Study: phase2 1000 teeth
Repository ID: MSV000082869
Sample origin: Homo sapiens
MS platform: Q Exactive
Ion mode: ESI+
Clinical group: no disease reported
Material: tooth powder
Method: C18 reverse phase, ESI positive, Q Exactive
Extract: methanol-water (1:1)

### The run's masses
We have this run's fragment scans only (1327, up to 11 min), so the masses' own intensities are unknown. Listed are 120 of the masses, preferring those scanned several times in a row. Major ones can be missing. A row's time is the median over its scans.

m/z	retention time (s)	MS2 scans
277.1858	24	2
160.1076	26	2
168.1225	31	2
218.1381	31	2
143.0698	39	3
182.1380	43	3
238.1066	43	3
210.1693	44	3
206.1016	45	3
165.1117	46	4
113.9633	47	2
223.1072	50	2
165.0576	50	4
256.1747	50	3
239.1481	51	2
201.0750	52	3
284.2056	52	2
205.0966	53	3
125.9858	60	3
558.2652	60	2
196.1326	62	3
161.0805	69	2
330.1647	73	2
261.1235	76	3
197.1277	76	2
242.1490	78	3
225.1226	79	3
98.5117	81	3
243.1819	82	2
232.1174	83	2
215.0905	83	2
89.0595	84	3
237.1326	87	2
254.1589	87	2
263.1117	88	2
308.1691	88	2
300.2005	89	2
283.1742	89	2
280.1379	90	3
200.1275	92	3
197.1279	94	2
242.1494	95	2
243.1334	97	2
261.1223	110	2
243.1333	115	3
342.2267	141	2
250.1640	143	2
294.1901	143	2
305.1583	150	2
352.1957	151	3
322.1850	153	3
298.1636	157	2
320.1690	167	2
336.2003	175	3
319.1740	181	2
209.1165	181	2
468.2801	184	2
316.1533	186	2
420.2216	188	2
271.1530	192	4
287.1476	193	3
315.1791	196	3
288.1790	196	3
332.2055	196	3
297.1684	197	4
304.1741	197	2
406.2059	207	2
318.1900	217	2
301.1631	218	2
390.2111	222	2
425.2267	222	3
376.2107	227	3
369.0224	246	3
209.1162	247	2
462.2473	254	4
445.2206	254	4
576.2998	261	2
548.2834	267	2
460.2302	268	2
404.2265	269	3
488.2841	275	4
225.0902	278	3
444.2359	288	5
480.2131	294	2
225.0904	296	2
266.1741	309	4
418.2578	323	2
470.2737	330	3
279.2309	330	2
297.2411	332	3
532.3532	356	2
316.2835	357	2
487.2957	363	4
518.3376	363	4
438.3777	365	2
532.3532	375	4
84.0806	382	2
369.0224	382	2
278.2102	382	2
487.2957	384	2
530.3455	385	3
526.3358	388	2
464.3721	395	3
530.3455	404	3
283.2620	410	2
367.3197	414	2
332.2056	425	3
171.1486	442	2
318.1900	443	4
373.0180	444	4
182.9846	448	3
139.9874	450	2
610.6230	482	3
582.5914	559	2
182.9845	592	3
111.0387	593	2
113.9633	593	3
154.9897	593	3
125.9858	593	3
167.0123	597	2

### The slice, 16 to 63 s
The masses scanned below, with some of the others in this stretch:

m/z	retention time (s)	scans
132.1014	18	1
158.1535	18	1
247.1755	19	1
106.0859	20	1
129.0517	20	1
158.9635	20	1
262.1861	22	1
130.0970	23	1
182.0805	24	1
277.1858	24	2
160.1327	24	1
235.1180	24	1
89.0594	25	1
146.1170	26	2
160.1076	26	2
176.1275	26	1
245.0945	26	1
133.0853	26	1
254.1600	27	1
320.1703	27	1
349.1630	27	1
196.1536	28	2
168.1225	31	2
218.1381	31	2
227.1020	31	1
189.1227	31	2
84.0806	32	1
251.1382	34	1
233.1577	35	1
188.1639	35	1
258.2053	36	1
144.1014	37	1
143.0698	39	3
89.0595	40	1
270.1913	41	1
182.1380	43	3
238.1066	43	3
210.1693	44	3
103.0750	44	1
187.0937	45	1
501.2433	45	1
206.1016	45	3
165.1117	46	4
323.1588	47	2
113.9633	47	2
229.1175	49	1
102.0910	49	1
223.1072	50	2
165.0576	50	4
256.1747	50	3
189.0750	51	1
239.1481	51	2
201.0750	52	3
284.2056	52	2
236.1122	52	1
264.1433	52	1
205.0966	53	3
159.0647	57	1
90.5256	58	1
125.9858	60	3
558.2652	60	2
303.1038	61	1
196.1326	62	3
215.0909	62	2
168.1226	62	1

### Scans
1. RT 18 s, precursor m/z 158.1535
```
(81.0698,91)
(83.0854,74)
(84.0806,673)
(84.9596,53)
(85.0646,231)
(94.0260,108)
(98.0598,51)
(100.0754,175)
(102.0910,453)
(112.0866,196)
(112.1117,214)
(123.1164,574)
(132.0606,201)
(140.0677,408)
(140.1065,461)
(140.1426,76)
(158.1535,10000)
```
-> Assigned product ions: 123.1164 C9H15+, 84.0806 C5H10N+. Ion C9H20NO+, likely [M+H]+ of C9H19NO; structure open.

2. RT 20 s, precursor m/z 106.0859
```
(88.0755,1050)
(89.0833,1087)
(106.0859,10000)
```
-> Tentative composition C4H12NO2+. May be an in-source fragment.

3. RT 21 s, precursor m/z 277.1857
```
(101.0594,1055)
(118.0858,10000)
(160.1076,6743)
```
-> Candidate ion formulas, none certain: C11H25N4O4+, score 0.67. The first would be C11H24N4O4 as [M+H]+. Under C11H25N4O4+: assigned product ions: 160.1076 C6H14N3O2+, 118.0858 C5H12NO2+, 101.0594 C5H9O2+.

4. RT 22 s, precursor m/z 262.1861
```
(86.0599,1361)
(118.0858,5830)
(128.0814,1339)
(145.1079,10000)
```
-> Candidate ion formulas, none certain: C10H24N5O3+, score 0.49. Low-mass fragments fit 145.1079 C5H13N4O+, 128.0814 C5H10N3O+.

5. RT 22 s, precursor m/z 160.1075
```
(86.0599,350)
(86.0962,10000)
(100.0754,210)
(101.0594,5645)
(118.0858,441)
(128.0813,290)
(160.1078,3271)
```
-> Assigned ions: 118.0858 C5H12NO2+, 101.0594 C5H9O2+, 86.0962 C5H12N+. Composition C6H14N3O2+; not identified further.

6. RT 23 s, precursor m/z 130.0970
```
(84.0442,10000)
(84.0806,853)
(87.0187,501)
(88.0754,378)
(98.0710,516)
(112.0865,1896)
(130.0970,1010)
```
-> Composition C5H12N3O+; not identified further.
Chance of each structure for C5H11N3O [M+H]+:
  2-hydroxypyrrolidine-1-carboximidamide, N=C(N)N1CCCC1O: 0.06
  4-guanidinobutanal, N=C(N)NCCCC=O: 0.05
  other: 0.89

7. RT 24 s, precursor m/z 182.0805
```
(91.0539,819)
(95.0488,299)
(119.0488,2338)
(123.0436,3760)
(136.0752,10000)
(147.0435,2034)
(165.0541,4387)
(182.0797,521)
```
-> Assigned ions: 165.0541 C9H9O3+, 136.0752 C8H10NO+, 123.0436 C7H7O2+. Putatively Tyrosine (C9H11NO3, [M+H]+): c1(O)ccc(CC(N)C(=O)O)cc1

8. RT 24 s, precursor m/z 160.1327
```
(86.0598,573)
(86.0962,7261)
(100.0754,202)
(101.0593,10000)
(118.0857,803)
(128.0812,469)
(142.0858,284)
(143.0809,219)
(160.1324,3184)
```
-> Composition C8H18NO2+; not identified further. This scan alone may not settle the call.

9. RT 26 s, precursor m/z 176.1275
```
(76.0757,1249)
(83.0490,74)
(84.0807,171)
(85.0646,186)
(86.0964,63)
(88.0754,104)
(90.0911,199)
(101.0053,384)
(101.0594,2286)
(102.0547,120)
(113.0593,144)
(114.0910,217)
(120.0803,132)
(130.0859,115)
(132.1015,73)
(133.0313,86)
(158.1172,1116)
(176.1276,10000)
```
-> Assigned product ions: 158.1172 C8H16NO2+, 114.0910 C6H12NO+, 101.0594 C5H9O2+, 76.0757 C3H10NO+. Ion C8H18NO3+, likely [M+H]+ of C8H17NO3; structure open.

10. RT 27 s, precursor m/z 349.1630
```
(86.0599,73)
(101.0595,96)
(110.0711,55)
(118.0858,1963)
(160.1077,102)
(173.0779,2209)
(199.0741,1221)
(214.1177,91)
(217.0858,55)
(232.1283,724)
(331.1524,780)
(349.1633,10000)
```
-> Precursor loses H2O to 331.1524. Low-mass fragments fit 118.0858 C5H12NO2+.

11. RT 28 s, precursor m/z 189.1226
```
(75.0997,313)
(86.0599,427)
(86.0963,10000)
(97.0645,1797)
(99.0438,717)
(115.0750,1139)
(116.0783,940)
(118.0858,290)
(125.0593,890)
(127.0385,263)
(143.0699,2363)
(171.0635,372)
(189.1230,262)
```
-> Ion C8H17N2O3+, likely [M+H]+ of C8H16N2O3; structure open.
Chance of each structure for C8H16N2O3 [M+H]+:
  Gly-Leu, CC(C)CC(NC(=O)CN)C(=O)O: 0.08
  Gly-Ile, CCC(C)C(NC(=O)CN)C(=O)O: 0.04
  isoleucylglycine, CCC(C)C(N)C(=O)NCC(=O)O: 0.03
  other: 0.85

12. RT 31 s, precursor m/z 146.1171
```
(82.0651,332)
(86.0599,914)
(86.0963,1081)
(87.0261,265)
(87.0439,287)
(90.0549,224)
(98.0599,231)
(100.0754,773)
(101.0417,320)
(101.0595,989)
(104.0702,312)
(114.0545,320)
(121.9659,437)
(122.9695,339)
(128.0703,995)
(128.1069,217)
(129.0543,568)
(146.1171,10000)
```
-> Fragment formulas: 101.0595 C5H9O2+, 86.0963 C5H12N+, 86.0599 C4H8NO+. Composition C7H16NO2+; not identified further.

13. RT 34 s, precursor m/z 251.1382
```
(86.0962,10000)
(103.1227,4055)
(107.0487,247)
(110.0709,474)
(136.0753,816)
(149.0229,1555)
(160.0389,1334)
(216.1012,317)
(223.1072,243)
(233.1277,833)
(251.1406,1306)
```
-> Ion C13H19N2O3+, likely [M+H]+ of C13H18N2O3; structure open. Likely class: Benzene and substituted derivatives.
Chance of each structure for C13H18N2O3 [M+H]+:
  NCCCCCNC(=O)c1ccccc1C(=O)O (in silico): 0.21
  other: 0.79

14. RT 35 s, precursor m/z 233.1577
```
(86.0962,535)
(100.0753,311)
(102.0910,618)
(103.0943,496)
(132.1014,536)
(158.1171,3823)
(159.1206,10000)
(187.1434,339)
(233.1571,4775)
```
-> Unassigned.

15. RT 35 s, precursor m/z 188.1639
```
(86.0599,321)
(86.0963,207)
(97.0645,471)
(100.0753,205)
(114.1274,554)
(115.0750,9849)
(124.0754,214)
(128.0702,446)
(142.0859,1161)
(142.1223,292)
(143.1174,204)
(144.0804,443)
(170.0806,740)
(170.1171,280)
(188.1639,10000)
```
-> Composition C10H22NO2+; not identified further.

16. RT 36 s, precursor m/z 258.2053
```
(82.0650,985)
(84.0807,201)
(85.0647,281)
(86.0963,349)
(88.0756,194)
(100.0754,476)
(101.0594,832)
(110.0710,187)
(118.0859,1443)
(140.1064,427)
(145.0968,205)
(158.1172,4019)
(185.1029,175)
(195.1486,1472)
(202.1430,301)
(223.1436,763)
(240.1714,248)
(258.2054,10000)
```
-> Ion C14H28NO3+, likely [M+H]+ of C14H27NO3; structure open.
Chance of each structure for C14H27NO3 [M+H]+:
  CCC(=O)OCCN1C(C)(C)CC(O)CC1(C)C: 0.09
  CC1(C)CC(O)CC(C)(C)N1CCCCC(=O)O (in silico): 0.08
  other: 0.83

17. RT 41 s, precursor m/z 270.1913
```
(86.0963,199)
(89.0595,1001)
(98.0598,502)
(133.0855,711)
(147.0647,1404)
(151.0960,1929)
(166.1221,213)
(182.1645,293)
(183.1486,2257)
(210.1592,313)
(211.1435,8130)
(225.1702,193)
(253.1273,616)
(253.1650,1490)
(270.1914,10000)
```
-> Ion C12H24N5O2+, likely [M+H]+ of C12H23N5O2; structure open.
Chance of each structure for C12H23N5O2 [M+H]+:
  cyclo(L-Leu-Arg), CC(C)CC1NC(=O)C(CCCNC(=N)N)NC1=O: 0.45
  CCC(C)C1NC(=O)C(CCCNC(=N)N)NC1=O (in silico): 0.07
  other: 0.48

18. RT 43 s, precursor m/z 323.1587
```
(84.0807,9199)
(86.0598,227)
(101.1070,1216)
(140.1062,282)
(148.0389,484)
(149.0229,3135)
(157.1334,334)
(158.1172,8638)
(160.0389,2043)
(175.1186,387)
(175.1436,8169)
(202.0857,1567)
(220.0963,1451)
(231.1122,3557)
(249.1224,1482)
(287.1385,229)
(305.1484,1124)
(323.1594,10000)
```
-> Ion C16H23N2O5+, likely [M+H]+ of C16H22N2O5; structure open.

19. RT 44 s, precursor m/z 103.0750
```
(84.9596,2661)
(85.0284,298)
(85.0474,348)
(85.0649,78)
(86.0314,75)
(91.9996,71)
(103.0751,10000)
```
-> Tentative composition C5H11O2+. May be an in-source fragment.

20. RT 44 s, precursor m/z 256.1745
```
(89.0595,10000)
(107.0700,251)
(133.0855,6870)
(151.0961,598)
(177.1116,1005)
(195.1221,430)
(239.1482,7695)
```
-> [M+NH4]+ of C10H22O6: pentaethylene glycol, OCCOCCOCCOCCOCCO.
Chance of each structure for C10H22O6 [M+NH4]+:
  pentaethylene glycol, OCCOCCOCCOCCOCCO: 0.91
  other: 0.09

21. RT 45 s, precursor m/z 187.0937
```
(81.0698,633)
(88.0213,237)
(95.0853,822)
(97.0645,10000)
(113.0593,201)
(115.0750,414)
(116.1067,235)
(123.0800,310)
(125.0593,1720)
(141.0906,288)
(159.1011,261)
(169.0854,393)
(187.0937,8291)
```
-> [M+Na]+ of C7H16O4; best candidate, uncertain: Triethylene glycol monomethyl ether, COCCOCCOCCO. Another ion of the same compound would help confirm this.

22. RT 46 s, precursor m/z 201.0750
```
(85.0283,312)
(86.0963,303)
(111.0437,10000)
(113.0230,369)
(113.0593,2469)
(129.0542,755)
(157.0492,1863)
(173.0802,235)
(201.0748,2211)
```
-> Composition C9H13O5+; not identified further.

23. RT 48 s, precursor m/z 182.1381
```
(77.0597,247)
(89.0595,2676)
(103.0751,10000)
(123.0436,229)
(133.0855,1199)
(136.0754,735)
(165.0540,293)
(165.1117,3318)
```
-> Elutes with scan 21, and together they fit one molecule, C7H16O4, as [M+Na]+ there and [M+NH4]+ here. Likely Triethylene glycol monomethyl ether, COCCOCCOCCO (C7H16O4, [M+NH4]+). Likely class: Organooxygen compounds.
Chance of each structure for C7H16O4 [M+NH4]+:
  Triethylene glycol monomethyl ether, COCCOCCOCCO: 0.80
  other: 0.20

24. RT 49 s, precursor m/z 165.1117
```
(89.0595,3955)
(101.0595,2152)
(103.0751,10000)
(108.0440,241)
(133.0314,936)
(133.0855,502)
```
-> Comes out with scan 23, and the two masses fit one molecule, C7H16O4, as [M+NH4]+ there and [M+H]+ here. The ion is then C7H17O4+.

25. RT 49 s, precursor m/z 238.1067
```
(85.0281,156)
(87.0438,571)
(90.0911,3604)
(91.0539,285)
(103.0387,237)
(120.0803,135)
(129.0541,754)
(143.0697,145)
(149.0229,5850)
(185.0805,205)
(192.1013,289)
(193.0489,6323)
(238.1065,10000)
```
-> Fragment formulas: 193.0489 C10H9O4+, 149.0229 C8H5O3+. Ion C12H16NO4+, likely [M+H]+ of C12H15NO4; structure open.
Chance of each structure for C12H15NO4 [M+H]+:
  2-[1-(dimethylamino)ethoxycarbonyl]benzoic acid, CC(OC(=O)c1ccccc1C(=O)O)N(C)C: 0.12
  2-[2-(dimethylamino)ethoxycarbonyl]benzoic acid, CN(C)CCOC(=O)c1ccccc1C(=O)O: 0.08
  other: 0.80

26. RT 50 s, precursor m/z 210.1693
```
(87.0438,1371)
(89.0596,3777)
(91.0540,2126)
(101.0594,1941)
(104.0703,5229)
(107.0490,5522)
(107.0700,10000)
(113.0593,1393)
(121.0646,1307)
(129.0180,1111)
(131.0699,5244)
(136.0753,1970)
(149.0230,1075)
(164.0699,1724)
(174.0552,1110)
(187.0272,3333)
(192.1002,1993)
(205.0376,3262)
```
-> Composition C9H24NO4+; not identified further. This scan alone may not settle the call.

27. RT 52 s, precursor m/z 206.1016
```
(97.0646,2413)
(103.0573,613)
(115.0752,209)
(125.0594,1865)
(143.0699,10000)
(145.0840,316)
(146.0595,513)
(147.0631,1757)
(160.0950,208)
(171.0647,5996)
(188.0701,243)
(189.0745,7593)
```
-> Ion C8H16NO5+, likely [M+NH4]+ of C8H12O5; structure open.

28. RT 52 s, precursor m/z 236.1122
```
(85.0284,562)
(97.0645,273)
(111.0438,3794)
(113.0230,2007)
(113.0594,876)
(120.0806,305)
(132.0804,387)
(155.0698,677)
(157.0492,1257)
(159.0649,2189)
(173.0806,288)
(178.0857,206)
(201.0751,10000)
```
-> Ion C9H18NO6+, likely [M+NH4]+ of C9H14O6; structure open.
Chance of each structure for C9H14O6 [M+NH4]+:
  bis(2-hydroxyethyl) 2-methylidenebutanedioate, C=C(CC(=O)OCCO)C(=O)OCCO: 0.21
  3-[2-(2-hydroxyethoxy)ethoxycarbonyl]but-3-enoic acid, C=C(CC(=O)O)C(=O)OCCOCCO: 0.08
  other: 0.71

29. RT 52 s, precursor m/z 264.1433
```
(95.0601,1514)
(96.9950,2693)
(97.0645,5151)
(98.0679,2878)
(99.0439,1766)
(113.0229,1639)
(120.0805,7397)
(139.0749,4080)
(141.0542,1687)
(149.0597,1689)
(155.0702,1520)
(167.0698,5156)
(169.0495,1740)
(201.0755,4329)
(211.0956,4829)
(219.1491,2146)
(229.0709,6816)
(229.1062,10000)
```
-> Assigned product ions: 229.1062 C11H17O5+, 211.0956 C11H15O4+, 167.0698 C9H11O3+, 97.0645 C6H9O+. Tentative composition C11H22NO6+.

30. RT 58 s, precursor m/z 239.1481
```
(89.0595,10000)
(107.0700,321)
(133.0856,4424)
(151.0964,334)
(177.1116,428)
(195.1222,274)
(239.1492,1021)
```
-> This mass peaks at the same time as that of scan 20, and the two masses fit one molecule, C10H22O6, as [M+NH4]+ there and [M+H]+ here. So this ion is probably C10H23O6+.

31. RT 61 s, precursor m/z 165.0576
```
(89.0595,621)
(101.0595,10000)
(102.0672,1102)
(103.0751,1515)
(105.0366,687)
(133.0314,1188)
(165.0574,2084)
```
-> Ion C6H13O3S+, likely [M+H]+ of C6H12O3S; structure open. This scan alone may not settle the call.
Chance of each structure for C6H12O3S [M+H]+:
  methyl 4-methylsulfinylbutanoate, COC(=O)CCCS(C)=O: 0.30
  other: 0.70

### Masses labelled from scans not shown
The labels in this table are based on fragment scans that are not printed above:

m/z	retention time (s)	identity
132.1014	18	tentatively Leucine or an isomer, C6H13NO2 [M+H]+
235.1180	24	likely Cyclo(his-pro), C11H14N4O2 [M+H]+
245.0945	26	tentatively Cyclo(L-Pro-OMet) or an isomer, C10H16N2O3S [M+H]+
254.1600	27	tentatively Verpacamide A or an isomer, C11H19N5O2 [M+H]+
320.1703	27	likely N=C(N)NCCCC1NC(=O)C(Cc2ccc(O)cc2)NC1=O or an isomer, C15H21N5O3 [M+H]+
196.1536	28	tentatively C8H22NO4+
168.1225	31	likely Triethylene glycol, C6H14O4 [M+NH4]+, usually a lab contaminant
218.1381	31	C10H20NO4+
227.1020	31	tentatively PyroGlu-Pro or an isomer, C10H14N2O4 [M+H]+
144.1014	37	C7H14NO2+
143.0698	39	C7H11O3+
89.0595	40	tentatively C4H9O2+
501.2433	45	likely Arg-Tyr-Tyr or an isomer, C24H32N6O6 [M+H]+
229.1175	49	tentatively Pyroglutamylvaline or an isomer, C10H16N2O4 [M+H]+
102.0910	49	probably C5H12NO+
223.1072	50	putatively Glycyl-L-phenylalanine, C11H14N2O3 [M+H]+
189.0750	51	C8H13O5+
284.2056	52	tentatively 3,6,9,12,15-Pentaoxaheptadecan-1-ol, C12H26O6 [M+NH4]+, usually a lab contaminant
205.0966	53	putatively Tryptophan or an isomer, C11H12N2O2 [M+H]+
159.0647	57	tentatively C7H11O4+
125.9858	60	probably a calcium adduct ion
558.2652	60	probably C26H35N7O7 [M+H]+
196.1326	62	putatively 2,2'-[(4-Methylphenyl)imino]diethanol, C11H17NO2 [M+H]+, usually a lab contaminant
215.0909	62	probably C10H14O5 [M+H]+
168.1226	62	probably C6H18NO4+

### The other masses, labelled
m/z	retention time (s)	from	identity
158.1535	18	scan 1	probably C9H19NO [M+H]+
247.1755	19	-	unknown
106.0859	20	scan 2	tentatively C4H12NO2+
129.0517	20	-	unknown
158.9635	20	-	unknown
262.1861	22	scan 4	unknown
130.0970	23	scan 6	C5H12N3O+
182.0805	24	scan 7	putatively Tyrosine, C9H11NO3 [M+H]+
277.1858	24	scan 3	unknown
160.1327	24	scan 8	probably C8H18NO2+
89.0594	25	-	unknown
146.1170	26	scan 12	C7H16NO2+
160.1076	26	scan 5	C6H14N3O2+
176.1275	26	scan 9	probably C8H17NO3 [M+H]+
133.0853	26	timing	probably [M+H-H2O]+ of the molecule that gives 168.1225 (likely Triethylene glycol), usually a lab contaminant
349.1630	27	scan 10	unknown
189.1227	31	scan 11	probably C8H16N2O3 [M+H]+
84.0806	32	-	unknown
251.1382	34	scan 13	probably C13H18N2O3 [M+H]+
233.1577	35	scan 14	unknown
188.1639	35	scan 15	C10H22NO2+
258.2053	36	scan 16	probably C14H27NO3 [M+H]+
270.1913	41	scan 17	probably C12H23N5O2 [M+H]+
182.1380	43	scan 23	likely Triethylene glycol monomethyl ether, C7H16O4 [M+NH4]+, usually a lab contaminant
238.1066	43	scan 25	probably C12H15NO4 [M+H]+
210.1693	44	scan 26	probably C9H24NO4+
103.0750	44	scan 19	tentatively C5H11O2+
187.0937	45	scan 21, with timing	probably [M+Na]+ of the molecule that gives 182.1380 (likely Triethylene glycol monomethyl ether), usually a lab contaminant
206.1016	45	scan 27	probably C8H12O5 [M+NH4]+
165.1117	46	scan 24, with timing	probably [M+H]+ of the molecule that gives 182.1380 (likely Triethylene glycol monomethyl ether), usually a lab contaminant
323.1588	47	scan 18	probably C16H22N2O5 [M+H]+
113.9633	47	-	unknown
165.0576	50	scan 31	probably C6H12O3S [M+H]+
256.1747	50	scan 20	pentaethylene glycol, C10H22O6 [M+NH4]+, usually a lab contaminant
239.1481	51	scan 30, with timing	probably [M+H]+ of the molecule that gives 256.1747 (pentaethylene glycol), usually a lab contaminant
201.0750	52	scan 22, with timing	probably [M+H-H2O]+ of the molecule that gives 236.1122 (C9H14O6)
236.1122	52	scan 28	probably C9H14O6 [M+NH4]+
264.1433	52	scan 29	tentatively C11H22NO6+
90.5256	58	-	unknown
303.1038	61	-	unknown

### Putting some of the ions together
- At 31 s, 2 masses probably come from one molecule, likely Triethylene glycol (C6H14O4), usually a lab contaminant: 168.1225 [M+NH4]+ and 133.0853 [M+H-H2O]+.
- At 43 s, 3 masses probably come from one molecule, likely Triethylene glycol monomethyl ether (C7H16O4), usually a lab contaminant: 182.1380 [M+NH4]+, 165.1117 [M+H]+ and 187.0937 [M+Na]+.
- At 50 s, 2 masses probably come from one molecule, pentaethylene glycol (C10H22O6), usually a lab contaminant: 256.1747 [M+NH4]+ and 239.1481 [M+H]+.
- At 52 s, 2 masses probably come from one molecule, C9H14O6: 236.1122 [M+NH4]+ and 201.0750 [M+H-H2O]+.